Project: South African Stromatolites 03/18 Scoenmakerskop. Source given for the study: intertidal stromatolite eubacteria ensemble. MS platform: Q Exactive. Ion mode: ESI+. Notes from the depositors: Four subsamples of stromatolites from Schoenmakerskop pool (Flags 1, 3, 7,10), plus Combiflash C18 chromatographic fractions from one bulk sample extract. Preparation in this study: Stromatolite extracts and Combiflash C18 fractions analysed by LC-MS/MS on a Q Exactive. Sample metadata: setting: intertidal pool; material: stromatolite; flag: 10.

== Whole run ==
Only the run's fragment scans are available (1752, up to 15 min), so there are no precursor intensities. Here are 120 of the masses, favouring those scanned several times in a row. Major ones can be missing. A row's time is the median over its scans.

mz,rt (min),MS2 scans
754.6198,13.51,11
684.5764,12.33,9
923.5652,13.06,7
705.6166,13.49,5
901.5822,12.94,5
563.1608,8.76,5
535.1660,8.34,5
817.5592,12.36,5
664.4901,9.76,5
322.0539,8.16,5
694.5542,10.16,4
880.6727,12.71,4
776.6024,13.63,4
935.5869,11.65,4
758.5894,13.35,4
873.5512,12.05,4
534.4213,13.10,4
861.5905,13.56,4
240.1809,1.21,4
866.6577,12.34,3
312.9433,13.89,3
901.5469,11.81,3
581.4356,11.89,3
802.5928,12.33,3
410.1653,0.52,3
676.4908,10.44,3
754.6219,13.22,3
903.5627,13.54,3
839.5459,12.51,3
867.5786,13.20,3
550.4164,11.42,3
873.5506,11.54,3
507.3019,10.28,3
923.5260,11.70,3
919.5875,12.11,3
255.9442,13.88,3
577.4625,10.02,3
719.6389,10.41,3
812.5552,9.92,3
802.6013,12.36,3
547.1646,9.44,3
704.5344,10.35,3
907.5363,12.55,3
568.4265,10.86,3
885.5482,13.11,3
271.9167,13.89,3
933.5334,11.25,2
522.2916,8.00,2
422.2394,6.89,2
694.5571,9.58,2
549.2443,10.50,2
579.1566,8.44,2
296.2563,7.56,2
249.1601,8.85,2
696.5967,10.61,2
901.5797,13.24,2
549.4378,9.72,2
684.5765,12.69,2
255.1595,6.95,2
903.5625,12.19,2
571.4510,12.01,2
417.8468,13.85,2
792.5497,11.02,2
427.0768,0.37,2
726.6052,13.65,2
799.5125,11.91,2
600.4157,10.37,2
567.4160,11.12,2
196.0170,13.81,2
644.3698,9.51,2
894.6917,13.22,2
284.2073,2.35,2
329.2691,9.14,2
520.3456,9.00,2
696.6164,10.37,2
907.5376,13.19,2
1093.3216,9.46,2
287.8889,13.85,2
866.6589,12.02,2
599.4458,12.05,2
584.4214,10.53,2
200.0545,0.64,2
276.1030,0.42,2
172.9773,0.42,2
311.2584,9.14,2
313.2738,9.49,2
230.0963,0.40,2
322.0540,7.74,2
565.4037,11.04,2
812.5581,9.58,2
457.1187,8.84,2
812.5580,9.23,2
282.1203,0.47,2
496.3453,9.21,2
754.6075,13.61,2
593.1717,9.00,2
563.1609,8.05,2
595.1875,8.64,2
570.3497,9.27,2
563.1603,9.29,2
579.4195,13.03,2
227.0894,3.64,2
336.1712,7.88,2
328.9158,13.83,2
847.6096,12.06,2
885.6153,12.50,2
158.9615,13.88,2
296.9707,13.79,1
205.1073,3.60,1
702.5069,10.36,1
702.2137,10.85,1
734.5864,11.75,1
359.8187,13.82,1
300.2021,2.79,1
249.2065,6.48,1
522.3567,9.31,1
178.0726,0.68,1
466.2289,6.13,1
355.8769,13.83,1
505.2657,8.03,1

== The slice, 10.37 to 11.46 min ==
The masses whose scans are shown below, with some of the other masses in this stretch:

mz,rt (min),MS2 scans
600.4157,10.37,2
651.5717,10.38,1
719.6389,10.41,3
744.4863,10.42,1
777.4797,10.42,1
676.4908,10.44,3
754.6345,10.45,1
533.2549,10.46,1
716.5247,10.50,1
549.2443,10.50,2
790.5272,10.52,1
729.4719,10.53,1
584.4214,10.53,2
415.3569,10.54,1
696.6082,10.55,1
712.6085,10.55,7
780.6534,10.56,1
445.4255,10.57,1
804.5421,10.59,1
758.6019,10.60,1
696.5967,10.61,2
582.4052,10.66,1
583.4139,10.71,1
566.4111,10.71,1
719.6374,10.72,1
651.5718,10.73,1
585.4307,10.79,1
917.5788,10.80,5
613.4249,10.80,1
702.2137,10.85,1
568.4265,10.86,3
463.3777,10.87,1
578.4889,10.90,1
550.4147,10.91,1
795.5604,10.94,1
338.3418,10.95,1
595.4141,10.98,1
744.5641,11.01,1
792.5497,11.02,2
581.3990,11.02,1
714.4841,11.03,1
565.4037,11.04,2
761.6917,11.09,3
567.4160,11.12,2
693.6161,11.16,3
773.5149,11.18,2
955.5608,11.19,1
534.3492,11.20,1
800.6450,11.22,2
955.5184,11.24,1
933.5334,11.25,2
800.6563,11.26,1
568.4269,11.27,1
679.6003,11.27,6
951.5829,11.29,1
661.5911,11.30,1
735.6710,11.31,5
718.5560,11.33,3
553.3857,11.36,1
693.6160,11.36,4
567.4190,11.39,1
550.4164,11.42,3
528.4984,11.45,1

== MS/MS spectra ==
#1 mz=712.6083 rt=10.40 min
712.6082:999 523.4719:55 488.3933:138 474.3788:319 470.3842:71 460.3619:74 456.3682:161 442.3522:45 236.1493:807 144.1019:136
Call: Fragments are those of a DGTS or DGTA betaine lipid. Mass fits DGTS 32:0, C42H81NO7, as [M+H]+.
Annotated peaks:
- 144.1019 = C7H14NO2+
- 236.1493 = C10H22NO5+
- 442.3522 = C25H48NO5+
- 456.3682 = C26H50NO5+
- 460.3619 = C25H50NO6+
- 470.3842 = C27H52NO5+
- 474.3788 = C26H52NO6+
- 488.3933 = C27H54NO6+
- 523.4719 = C33H63O4+ (loss of C9H19NO3)
- 712.6082 = C42H82NO7+ precursor

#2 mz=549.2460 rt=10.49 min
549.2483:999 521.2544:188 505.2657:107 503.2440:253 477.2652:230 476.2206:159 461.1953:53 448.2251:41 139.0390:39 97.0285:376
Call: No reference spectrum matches. Formula: undetermined. Fragments with one fitting formula: 139.0390 C7H7O3+, 97.0285 C5H5O2+.

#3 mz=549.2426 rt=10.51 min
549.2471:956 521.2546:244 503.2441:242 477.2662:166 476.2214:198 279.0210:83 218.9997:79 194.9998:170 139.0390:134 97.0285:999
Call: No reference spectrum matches. Formula: undetermined. Fragments with one fitting formula: 139.0390 C7H7O3+, 97.0285 C5H5O2+.

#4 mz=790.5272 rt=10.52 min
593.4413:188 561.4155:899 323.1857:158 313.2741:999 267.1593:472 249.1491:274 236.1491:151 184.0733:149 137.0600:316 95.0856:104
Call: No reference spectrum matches. Formula: undetermined. Fragments with one fitting formula: 95.0856 C7H11+.

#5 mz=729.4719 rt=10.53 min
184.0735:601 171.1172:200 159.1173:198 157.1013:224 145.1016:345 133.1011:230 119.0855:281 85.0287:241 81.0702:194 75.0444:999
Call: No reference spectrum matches. Formula candidates: C39H70O10P+ 0.50; C46H65O7+ 0.16. Fragments with one fitting formula: 171.1172 C13H15+, 159.1173 C12H15+, 157.1013 C12H13+, 145.1016 C11H13+, 133.1011 C10H13+, 119.0855 C9H11+, 85.0287 C4H5O2+, 81.0702 C6H9+, 75.0444 C3H7O2+.

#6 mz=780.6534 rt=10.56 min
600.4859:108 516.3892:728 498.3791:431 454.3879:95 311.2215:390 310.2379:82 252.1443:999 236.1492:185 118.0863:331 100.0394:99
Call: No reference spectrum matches. Formula: undetermined. Fragments with one fitting formula: 118.0863 C5H12NO2+, 100.0394 C4H6NO2+.

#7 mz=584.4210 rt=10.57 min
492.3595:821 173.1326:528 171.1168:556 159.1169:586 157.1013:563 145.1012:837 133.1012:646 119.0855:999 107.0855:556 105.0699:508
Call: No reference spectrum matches. Formula candidates: C38H54N3O2+ 0.17. Fragments with one fitting formula: 173.1326 C13H17+, 171.1168 C13H15+, 159.1169 C12H15+, 157.1013 C12H13+, 145.1012 C11H13+, 133.1012 C10H13+, 119.0855 C9H11+, 107.0855 C8H11+, 105.0699 C8H9+.

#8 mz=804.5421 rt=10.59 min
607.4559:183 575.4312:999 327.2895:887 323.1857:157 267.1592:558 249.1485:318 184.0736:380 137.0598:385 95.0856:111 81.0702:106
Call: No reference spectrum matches. Formula: undetermined. Fragments with one fitting formula: 95.0856 C7H11+, 81.0702 C6H9+.

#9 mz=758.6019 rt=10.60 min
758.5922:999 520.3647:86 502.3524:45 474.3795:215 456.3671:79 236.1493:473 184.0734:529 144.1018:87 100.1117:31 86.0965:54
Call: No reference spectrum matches. Formula: undetermined. Fragments with one fitting formula: 100.1117 C6H14N+, 86.0965 C5H12N+.

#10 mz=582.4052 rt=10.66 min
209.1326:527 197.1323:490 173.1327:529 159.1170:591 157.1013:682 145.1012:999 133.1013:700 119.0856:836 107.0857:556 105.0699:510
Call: Tentative composition C40H53O3+. The selected precursor is its M+1 isotope peak.

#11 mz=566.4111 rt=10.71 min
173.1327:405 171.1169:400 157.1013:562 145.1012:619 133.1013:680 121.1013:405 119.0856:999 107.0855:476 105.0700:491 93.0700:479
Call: Likely Canthaxanthin (Euglenanone), CC(C=CC=C(C)C=CC1=C(C)C(=O)CCC1(C)C)=CC=CC=C(C)C=CC=C(C)C=CC1=C(C)C(=O)CCC1(C)C or a close isomer (C40H52O2, [M+H]+). The selected precursor is its M+1 isotope peak.

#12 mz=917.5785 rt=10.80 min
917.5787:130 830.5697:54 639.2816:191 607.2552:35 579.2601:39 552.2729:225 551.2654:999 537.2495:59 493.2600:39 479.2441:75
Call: Tentative composition C56H77N4O7+.
Annotated peaks:
- 537.2495 = C32H33N4O4+
- 551.2654 = C33H35N4O4+
- 639.2816 = C36H39N4O7+
- 917.5787 = C56H77N4O7+ precursor
Chance of each structure for C56H76N4O7 [M+H]+:
- C=Cc1c(C)c2cc3nc(c4c5nc(cc6[nH]c(cc1[nH]2)c(C)c6CC)C(C)=C5C(=O)OC4(OC)C(=O)OC)C(CCC(=O)OCC=C(C)CCCC(C)CCCC(C)CCCC(C)C)C3C: 9%
- C=Cc1c2[nH]c(c1C)C=C1N=C(C(=C(O)C(=O)OC)C3=NC(=CC4=NC(=C2)C(C)=C4CC)C(C)=C3C(=O)OC)C(CCC(=O)OCC=C(C)CCCC(C)CCCC(C)CCCC(C)C)C1C: 6%
- something else: 85%

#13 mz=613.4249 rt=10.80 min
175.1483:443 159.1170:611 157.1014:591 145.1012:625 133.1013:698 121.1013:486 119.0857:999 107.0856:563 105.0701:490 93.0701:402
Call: Tentative composition C41H57O4+.
Annotated peaks:
- 93.0701 = C7H9+
- 105.0701 = C8H9+
- 107.0856 = C8H11+
- 119.0857 = C9H11+
- 121.1013 = C9H13+
- 133.1013 = C10H13+
- 145.1012 = C11H13+
- 157.1014 = C12H13+
- 159.1170 = C12H15+
- 175.1483 = C13H19+

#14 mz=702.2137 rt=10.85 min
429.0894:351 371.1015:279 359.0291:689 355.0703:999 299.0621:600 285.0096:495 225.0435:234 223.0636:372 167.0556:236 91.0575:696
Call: Reads as siloxane background ion.

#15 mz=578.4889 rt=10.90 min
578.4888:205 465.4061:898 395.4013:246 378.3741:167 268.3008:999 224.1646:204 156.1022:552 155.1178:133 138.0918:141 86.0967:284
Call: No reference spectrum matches. Formula: undetermined. Fragments with one fitting formula: 156.1022 C8H14NO2+, 138.0918 C8H12NO+, 86.0967 C5H12N+. Often a marker: 86.0967 (leucine or isoleucine immonium); isomers are possible.

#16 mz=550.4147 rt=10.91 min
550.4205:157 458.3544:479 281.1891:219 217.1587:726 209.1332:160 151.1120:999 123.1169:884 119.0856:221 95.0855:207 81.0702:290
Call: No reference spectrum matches. Formula: undetermined. Fragments with one fitting formula: 151.1120 C10H15O+, 123.1169 C9H15+, 119.0856 C9H11+, 95.0855 C7H11+, 81.0702 C6H9+.

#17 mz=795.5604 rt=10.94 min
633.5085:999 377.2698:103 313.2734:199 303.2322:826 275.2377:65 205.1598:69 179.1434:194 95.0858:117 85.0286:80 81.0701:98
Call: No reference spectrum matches. Formula: undetermined. Neutral losses: C6H10O5 to 633.5085. Fragments with one fitting formula: 95.0858 C7H11+, 85.0286 C4H5O2+, 81.0701 C6H9+.

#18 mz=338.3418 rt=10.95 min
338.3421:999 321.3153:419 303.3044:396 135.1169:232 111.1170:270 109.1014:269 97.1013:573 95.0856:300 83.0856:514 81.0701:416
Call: Likely formula C22H43NO ([M+H]+, ion C22H44NO+). Class: Fatty Acyls.
Annotated peaks:
- 81.0701 = C6H9+
- 83.0856 = C6H11+
- 95.0856 = C7H11+
- 97.1013 = C7H13+
- 109.1014 = C8H13+
- 111.1170 = C8H15+
- 135.1169 = C10H15+
- 303.3044 = C22H39+ (loss of H2O + NH3)
- 321.3153 = C22H41O+ (loss of NH3)
- 338.3421 = C22H44NO+ precursor

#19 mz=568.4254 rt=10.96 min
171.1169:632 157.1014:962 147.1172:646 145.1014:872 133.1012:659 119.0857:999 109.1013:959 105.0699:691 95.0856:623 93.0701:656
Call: Tentative composition C40H55O2+. The selected precursor is its M+1 isotope peak.

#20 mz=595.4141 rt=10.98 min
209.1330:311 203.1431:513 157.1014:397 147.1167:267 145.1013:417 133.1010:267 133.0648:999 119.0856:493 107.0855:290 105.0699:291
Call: Tentative composition C41H55O3+.
Annotated peaks:
- 105.0699 = C8H9+
- 107.0855 = C8H11+
- 119.0856 = C9H11+
- 133.0648 = C9H9O+
- 133.1010 = C10H13+
- 145.1013 = C11H13+
- 147.1167 = C11H15+
- 157.1014 = C12H13+
- 203.1431 = C14H19O+
- 209.1330 = C16H17+

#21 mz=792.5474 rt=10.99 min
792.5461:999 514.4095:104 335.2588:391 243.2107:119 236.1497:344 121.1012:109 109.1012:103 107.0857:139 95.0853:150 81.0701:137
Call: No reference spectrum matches. Formula: undetermined. Fragments with one fitting formula: 121.1012 C9H13+, 109.1012 C8H13+, 107.0857 C8H11+, 95.0853 C7H11+, 81.0701 C6H9+.

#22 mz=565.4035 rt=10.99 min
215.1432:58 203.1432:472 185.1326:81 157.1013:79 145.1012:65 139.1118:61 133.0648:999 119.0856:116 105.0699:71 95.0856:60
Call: C40H52O2, seen as [M+H]+. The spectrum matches Canthaxanthin (Euglenanone), CC(C=CC=C(C)C=CC1=C(C)C(=O)CCC1(C)C)=CC=CC=C(C)C=CC=C(C)C=CC1=C(C)C(=O)CCC1(C)C (MSI level 2). (Prenol lipids).
Annotated peaks:
- 95.0856 = C7H11+
- 105.0699 = C8H9+
- 119.0856 = C9H11+
- 133.0648 = C9H9O+
- 139.1118 = C9H15O+ from *C1=C(C)C(=O)CCC1(C)C
- 145.1012 = C11H13+
- 157.1013 = C12H13+
- 185.1326 = C14H17+
- 203.1432 = C14H19O+ from *C=C(C)C=CC1=C(C)C(=O)CCC1(C)C
- 215.1432 = C15H19O+

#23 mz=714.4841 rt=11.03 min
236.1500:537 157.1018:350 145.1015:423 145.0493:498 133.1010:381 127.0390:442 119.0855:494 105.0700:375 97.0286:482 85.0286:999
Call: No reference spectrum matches. Formula candidates: C35H74NO9P2+ 0.15. Fragments with one fitting formula: 157.1018 C12H13+, 145.1015 C11H13+, 133.1010 C10H13+, 119.0855 C9H11+, 105.0700 C8H9+, 97.0286 C5H5O2+, 85.0286 C4H5O2+.

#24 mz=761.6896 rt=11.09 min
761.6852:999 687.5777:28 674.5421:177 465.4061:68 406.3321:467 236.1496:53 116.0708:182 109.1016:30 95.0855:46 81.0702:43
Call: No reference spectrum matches. Formula: undetermined. Fragments with one fitting formula: 116.0708 C5H10NO2+, 109.1016 C8H13+, 95.0855 C7H11+, 81.0702 C6H9+.

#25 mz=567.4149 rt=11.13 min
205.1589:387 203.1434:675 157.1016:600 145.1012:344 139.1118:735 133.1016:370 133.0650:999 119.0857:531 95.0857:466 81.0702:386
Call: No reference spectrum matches. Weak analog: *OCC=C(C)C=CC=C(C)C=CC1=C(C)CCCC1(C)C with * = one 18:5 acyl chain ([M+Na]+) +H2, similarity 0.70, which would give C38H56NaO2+. Formula candidates: C35H55N2O4+ 0.12. Fragments with one fitting formula: 157.1016 C12H13+, 145.1012 C11H13+, 139.1118 C9H15O+, 133.1016 C10H13+, 119.0857 C9H11+, 95.0857 C7H11+, 81.0702 C6H9+.

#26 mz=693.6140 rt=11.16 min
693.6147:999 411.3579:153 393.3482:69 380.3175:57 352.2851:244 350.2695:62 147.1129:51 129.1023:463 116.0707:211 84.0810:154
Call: Likely formula C42H80N2O5 ([M+H]+, ion C42H81N2O5+). Class: Carboxylic acids and derivatives.
Annotated peaks:
- 84.0810 = C5H10N+
- 116.0707 = C5H10NO2+
- 129.1023 = C6H13N2O+
- 147.1129 = C6H15N2O2+
- 350.2695 = C21H36NO3+
- 352.2851 = C21H38NO3+
- 380.3175 = C23H42NO3+
- 393.3482 = C24H45N2O2+
- 411.3579 = C24H47N2O3+
- 693.6147 = C42H81N2O5+ precursor
Chance of each structure for C42H80N2O5 [M+H]+:
- CCCCCCCCC=CCCCCCCCC(=O)OC(CCCCCCCCCC)CCCCCCCC(=O)NC(CCCN)C(=O)O: 14%
- CCCCCCCCC=CCCCCCCCC(=O)OC(CCCCCCCCCCCCCCCC)CC(=O)NC(CCCN)C(=O)O (in silico): 7%
- CCCCCCCCCCCCCCCC(CC(=O)NC(CCCN)C(=O)O)OC(=O)CCCCCCCCCC1CC1CCCCCC: 5%
- something else: 74%

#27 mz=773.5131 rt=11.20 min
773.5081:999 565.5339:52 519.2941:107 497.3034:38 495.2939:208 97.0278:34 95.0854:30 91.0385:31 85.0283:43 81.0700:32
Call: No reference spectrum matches. Formula: undetermined. Fragments with one fitting formula: 95.0854 C7H11+, 91.0385 C3H7O3+, 85.0283 C4H5O2+, 81.0700 C6H9+.

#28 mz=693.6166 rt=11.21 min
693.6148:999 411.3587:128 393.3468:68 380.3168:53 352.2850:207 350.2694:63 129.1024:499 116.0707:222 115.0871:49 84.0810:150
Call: Likely formula C42H80N2O5 ([M+H]+, ion C42H81N2O5+). Class: Carboxylic acids and derivatives.
Annotated peaks:
- 84.0810 = C5H10N+
- 115.0871 = C5H11N2O+
- 116.0707 = C5H10NO2+
- 129.1024 = C6H13N2O+
- 350.2694 = C21H36NO3+
- 352.2850 = C21H38NO3+
- 380.3168 = C23H42NO3+
- 393.3468 = C24H45N2O2+
- 411.3587 = C24H47N2O3+
- 693.6148 = C42H81N2O5+ precursor
Chance of each structure for C42H80N2O5 [M+H]+:
- CCCCCCCCC=CCCCCCCCC(=O)OC(CCCCCCCCCC)CCCCCCCC(=O)NC(CCCN)C(=O)O: 14%
- CCCCCCCCC=CCCCCCCCC(=O)OC(CCCCCCCCCCCCCCCC)CC(=O)NC(CCCN)C(=O)O (in silico): 7%
- CCCCCCCCCCCCCCCC(CC(=O)NC(CCCN)C(=O)O)OC(=O)CCCCCCCCCC1CC1CCCCCC: 5%
- something else: 74%

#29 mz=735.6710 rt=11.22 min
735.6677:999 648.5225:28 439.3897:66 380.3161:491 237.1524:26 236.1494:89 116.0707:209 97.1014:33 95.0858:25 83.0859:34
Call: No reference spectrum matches. Formula: undetermined. Fragments with one fitting formula: 116.0707 C5H10NO2+, 97.1014 C7H13+, 95.0858 C7H11+, 83.0859 C6H11+.

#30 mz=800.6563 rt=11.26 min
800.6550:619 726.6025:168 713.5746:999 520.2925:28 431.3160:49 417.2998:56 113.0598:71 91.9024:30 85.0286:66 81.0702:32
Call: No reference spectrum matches. Formula: undetermined. Fragments with one fitting formula: 113.0598 C6H9O2+, 85.0286 C4H5O2+.

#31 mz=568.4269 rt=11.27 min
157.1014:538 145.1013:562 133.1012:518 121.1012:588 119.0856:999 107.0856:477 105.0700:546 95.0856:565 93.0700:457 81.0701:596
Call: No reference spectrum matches. Formula candidates: C38H54N3O+ 0.28. Fragments with one fitting formula: 157.1014 C12H13+, 145.1013 C11H13+, 133.1012 C10H13+, 121.1012 C9H13+, 119.0856 C9H11+, 107.0856 C8H11+, 105.0700 C8H9+, 95.0856 C7H11+, 93.0700 C7H9+, 81.0701 C6H9+.

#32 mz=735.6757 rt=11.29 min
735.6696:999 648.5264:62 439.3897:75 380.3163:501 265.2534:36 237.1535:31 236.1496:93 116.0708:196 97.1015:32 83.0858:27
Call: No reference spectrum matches. Formula: undetermined. Fragments with one fitting formula: 116.0708 C5H10NO2+, 97.1015 C7H13+, 83.0858 C6H11+.

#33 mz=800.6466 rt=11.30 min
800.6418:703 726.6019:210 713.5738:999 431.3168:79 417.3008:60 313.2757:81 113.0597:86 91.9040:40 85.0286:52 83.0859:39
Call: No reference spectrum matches. Formula: undetermined. Fragments with one fitting formula: 113.0597 C6H9O2+, 85.0286 C4H5O2+.

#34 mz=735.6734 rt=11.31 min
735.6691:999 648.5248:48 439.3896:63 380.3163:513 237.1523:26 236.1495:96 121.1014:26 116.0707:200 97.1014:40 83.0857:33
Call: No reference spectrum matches. Formula: undetermined. Fragments with one fitting formula: 121.1014 C9H13+, 116.0707 C5H10NO2+, 97.1014 C7H13+, 83.0857 C6H11+.

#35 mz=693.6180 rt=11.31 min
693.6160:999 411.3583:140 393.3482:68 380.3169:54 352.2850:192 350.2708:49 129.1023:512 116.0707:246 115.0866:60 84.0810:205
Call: Likely formula C42H80N2O5 ([M+H]+, ion C42H81N2O5+). Class: Carboxylic acids and derivatives.
Annotated peaks:
- 84.0810 = C5H10N+
- 115.0866 = C5H11N2O+
- 116.0707 = C5H10NO2+
- 129.1023 = C6H13N2O+
- 350.2708 = C21H36NO3+
- 352.2850 = C21H38NO3+
- 380.3169 = C23H42NO3+
- 393.3482 = C24H45N2O2+
- 411.3583 = C24H47N2O3+
- 693.6160 = C42H81N2O5+ precursor
Chance of each structure for C42H80N2O5 [M+H]+:
- CCCCCCCCC=CCCCCCCCC(=O)OC(CCCCCCCCCC)CCCCCCCC(=O)NC(CCCN)C(=O)O: 14%
- CCCCCCCCC=CCCCCCCCC(=O)OC(CCCCCCCCCCCCCCCC)CC(=O)NC(CCCN)C(=O)O (in silico): 7%
- CCCCCCCCCCCCCCCC(CC(=O)NC(CCCN)C(=O)O)OC(=O)CCCCCCCCCC1CC1CCCCCC: 5%
- something else: 74%

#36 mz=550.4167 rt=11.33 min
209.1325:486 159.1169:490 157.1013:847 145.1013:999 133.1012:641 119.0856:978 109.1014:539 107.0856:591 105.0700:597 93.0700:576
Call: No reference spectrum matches. Formula: undetermined. Fragments with one fitting formula: 159.1169 C12H15+, 157.1013 C12H13+, 145.1013 C11H13+, 133.1012 C10H13+, 119.0856 C9H11+, 109.1014 C8H13+, 107.0856 C8H11+, 105.0700 C8H9+, 93.0700 C7H9+.

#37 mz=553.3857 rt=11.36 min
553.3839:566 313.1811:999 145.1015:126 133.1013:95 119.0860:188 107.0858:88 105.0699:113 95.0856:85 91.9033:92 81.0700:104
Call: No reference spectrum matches. Formula: undetermined. Fragments with one fitting formula: 145.1015 C11H13+, 133.1013 C10H13+, 119.0860 C9H11+, 107.0858 C8H11+, 105.0699 C8H9+, 95.0856 C7H11+, 81.0700 C6H9+.

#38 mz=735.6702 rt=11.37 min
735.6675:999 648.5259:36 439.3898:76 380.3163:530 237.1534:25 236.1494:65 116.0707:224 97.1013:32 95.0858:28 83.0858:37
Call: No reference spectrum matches. Formula: undetermined. Fragments with one fitting formula: 116.0707 C5H10NO2+, 97.1013 C7H13+, 95.0858 C7H11+, 83.0858 C6H11+.

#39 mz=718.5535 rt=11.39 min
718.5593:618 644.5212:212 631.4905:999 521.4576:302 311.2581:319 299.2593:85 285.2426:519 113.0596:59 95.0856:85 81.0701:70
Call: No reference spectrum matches. Formula: undetermined. Fragments with one fitting formula: 95.0856 C7H11+, 81.0701 C6H9+.

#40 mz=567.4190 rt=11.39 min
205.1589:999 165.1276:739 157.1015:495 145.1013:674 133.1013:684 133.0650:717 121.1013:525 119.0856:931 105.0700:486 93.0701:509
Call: Likely formula C40H54O2 ([M+H]+, ion C40H55O2+). Class: Prenol lipids.
Annotated peaks:
- 93.0701 = C7H9+
- 105.0700 = C8H9+
- 119.0856 = C9H11+
- 121.1013 = C9H13+
- 133.0650 = C9H9O+
- 133.1013 = C10H13+
- 145.1013 = C11H13+
- 157.1015 = C12H13+
- 165.1276 = C11H17O+
- 205.1589 = C14H21O+
Chance of each structure for C40H54O2 [M+H]+:
- 3'-Hydroxyechinenone, CC(C=CC=C(C)C=CC1=C(C)CC(O)CC1(C)C)=CC=CC=C(C)C=CC=C(C)C=CC1=C(C)C(=O)CCC1(C)C: 17%
- 4'-hydroxyechinenone, CC(C=CC=C(C)C=CC1=C(C)C(=O)CCC1(C)C)=CC=CC=C(C)C=CC=C(C)C=CC1=C(C)C(O)CCC1(C)C: 10%
- CC(C=CC=C(C)C=CC1=C(C)C(=O)CCC1(C)C)=CC=CC=C(C)C=CC=C(C)C=CC1=C(C)CCC(O)C1(C)C: 4%
- something else: 69%

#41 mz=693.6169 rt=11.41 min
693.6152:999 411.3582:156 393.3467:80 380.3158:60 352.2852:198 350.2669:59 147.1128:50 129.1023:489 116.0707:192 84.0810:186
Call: Likely formula C42H80N2O5 ([M+H]+, ion C42H81N2O5+). Class: Carboxylic acids and derivatives.
Annotated peaks:
- 84.0810 = C5H10N+
- 116.0707 = C5H10NO2+
- 129.1023 = C6H13N2O+
- 147.1128 = C6H15N2O2+
- 352.2852 = C21H38NO3+
- 380.3158 = C23H42NO3+
- 393.3467 = C24H45N2O2+
- 411.3582 = C24H47N2O3+
- 693.6152 = C42H81N2O5+ precursor
Chance of each structure for C42H80N2O5 [M+H]+:
- CCCCCCCCC=CCCCCCCCC(=O)OC(CCCCCCCCCC)CCCCCCCC(=O)NC(CCCN)C(=O)O: 14%
- CCCCCCCCC=CCCCCCCCC(=O)OC(CCCCCCCCCCCCCCCC)CC(=O)NC(CCCN)C(=O)O (in silico): 7%
- CCCCCCCCCCCCCCCC(CC(=O)NC(CCCN)C(=O)O)OC(=O)CCCCCCCCCC1CC1CCCCCC: 5%
- something else: 74%

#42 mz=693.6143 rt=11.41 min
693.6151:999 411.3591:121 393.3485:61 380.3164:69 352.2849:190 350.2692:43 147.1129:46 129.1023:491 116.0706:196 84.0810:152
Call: Likely formula C42H80N2O5 ([M+H]+, ion C42H81N2O5+). Class: Carboxylic acids and derivatives.
Annotated peaks:
- 84.0810 = C5H10N+
- 116.0706 = C5H10NO2+
- 129.1023 = C6H13N2O+
- 147.1129 = C6H15N2O2+
- 350.2692 = C21H36NO3+
- 352.2849 = C21H38NO3+
- 380.3164 = C23H42NO3+
- 393.3485 = C24H45N2O2+
- 411.3591 = C24H47N2O3+
- 693.6151 = C42H81N2O5+ precursor
Chance of each structure for C42H80N2O5 [M+H]+:
- CCCCCCCCC=CCCCCCCCC(=O)OC(CCCCCCCCCC)CCCCCCCC(=O)NC(CCCN)C(=O)O: 14%
- CCCCCCCCC=CCCCCCCCC(=O)OC(CCCCCCCCCCCCCCCC)CC(=O)NC(CCCN)C(=O)O (in silico): 7%
- CCCCCCCCCCCCCCCC(CC(=O)NC(CCCN)C(=O)O)OC(=O)CCCCCCCCCC1CC1CCCCCC: 5%
- something else: 74%

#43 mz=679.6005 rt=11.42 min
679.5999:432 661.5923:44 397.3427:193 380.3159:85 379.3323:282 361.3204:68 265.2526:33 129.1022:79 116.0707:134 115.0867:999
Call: Likely formula C41H78N2O5 ([M+H]+, ion C41H79N2O5+). Class: Carboxylic acids and derivatives.
Annotated peaks:
- 115.0867 = C5H11N2O+
- 116.0707 = C5H10NO2+
- 129.1022 = C6H13N2O+
- 361.3204 = C23H41N2O+
- 379.3323 = C23H43N2O2+
- 380.3159 = C23H42NO3+
- 397.3427 = C23H45N2O3+
- 679.5999 = C41H79N2O5+ precursor
Chance of each structure for C41H78N2O5 [M+H]+:
- CCCCCCCCC=CCCCCCCCC(=O)OC(CCCCCCCCCCCCCCC)CC(=O)NC(CCCN)C(=O)O (in silico): 10%
- CCCCCCCCC=CCCCCCCCC(=O)OC(CCCCCCCCC)CCCCCCCC(=O)NC(CCCN)C(=O)O: 10%
- something else: 80%

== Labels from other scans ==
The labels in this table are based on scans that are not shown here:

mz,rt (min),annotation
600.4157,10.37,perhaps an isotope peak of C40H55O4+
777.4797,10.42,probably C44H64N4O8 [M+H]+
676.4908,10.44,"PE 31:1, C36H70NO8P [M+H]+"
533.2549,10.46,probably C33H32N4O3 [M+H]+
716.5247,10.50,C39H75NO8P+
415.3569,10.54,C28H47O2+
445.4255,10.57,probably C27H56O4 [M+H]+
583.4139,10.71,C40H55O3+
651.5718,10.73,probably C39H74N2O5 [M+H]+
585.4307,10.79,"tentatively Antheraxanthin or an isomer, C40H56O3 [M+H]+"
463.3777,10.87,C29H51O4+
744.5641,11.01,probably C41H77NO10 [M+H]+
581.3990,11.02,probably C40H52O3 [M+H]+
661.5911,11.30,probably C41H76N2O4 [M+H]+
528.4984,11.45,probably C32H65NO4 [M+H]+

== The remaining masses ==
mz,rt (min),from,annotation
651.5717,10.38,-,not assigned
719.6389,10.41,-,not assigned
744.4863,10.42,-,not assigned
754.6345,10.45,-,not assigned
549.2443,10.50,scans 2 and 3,not assigned
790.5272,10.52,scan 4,not assigned
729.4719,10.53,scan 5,not assigned
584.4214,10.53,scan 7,not assigned
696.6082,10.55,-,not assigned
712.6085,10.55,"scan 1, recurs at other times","DGTS 32:0, C42H81NO7 [M+H]+ (perhaps background, or a peak's tail)"
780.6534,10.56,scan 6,not assigned
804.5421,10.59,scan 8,not assigned
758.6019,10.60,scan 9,not assigned
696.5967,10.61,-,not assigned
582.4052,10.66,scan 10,perhaps an isotope peak of C40H53O3+
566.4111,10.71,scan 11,perhaps an isotope peak of C40H53O2+
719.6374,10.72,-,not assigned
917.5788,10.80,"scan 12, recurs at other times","tentatively C56H77N4O7+ (perhaps background, or a peak's tail)"
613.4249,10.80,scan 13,tentatively C41H57O4+
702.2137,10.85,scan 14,probably a siloxane background ion
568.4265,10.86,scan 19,perhaps an isotope peak of C40H55O2+
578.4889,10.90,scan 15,not assigned
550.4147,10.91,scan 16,not assigned
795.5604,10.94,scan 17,not assigned
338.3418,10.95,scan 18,probably C22H43NO [M+H]+
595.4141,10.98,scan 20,tentatively C41H55O3+
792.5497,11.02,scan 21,not assigned
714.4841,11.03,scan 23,not assigned
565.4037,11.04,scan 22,"putatively Canthaxanthin (Euglenanone), C40H52O2 [M+H]+"
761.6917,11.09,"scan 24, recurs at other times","not assigned (perhaps background, or a peak's tail)"
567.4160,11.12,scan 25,not assigned
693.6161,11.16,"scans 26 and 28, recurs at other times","probably C42H80N2O5 [M+H]+ (perhaps background, or a peak's tail)"
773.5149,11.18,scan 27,not assigned
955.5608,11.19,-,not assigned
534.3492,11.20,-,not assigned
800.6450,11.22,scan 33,not assigned
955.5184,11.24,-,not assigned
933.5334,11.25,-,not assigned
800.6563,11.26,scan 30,not assigned
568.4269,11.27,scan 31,not assigned
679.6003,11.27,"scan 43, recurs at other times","probably C41H78N2O5 [M+H]+ (perhaps background, or a peak's tail)"
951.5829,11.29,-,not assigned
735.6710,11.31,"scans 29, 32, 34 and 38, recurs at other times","not assigned (perhaps background, or a peak's tail)"
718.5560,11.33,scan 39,not assigned
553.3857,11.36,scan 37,not assigned
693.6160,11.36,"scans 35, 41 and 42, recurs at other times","probably C42H80N2O5 [M+H]+ (perhaps background, or a peak's tail)"
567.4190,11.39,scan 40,probably C40H54O2 [M+H]+
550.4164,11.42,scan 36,not assigned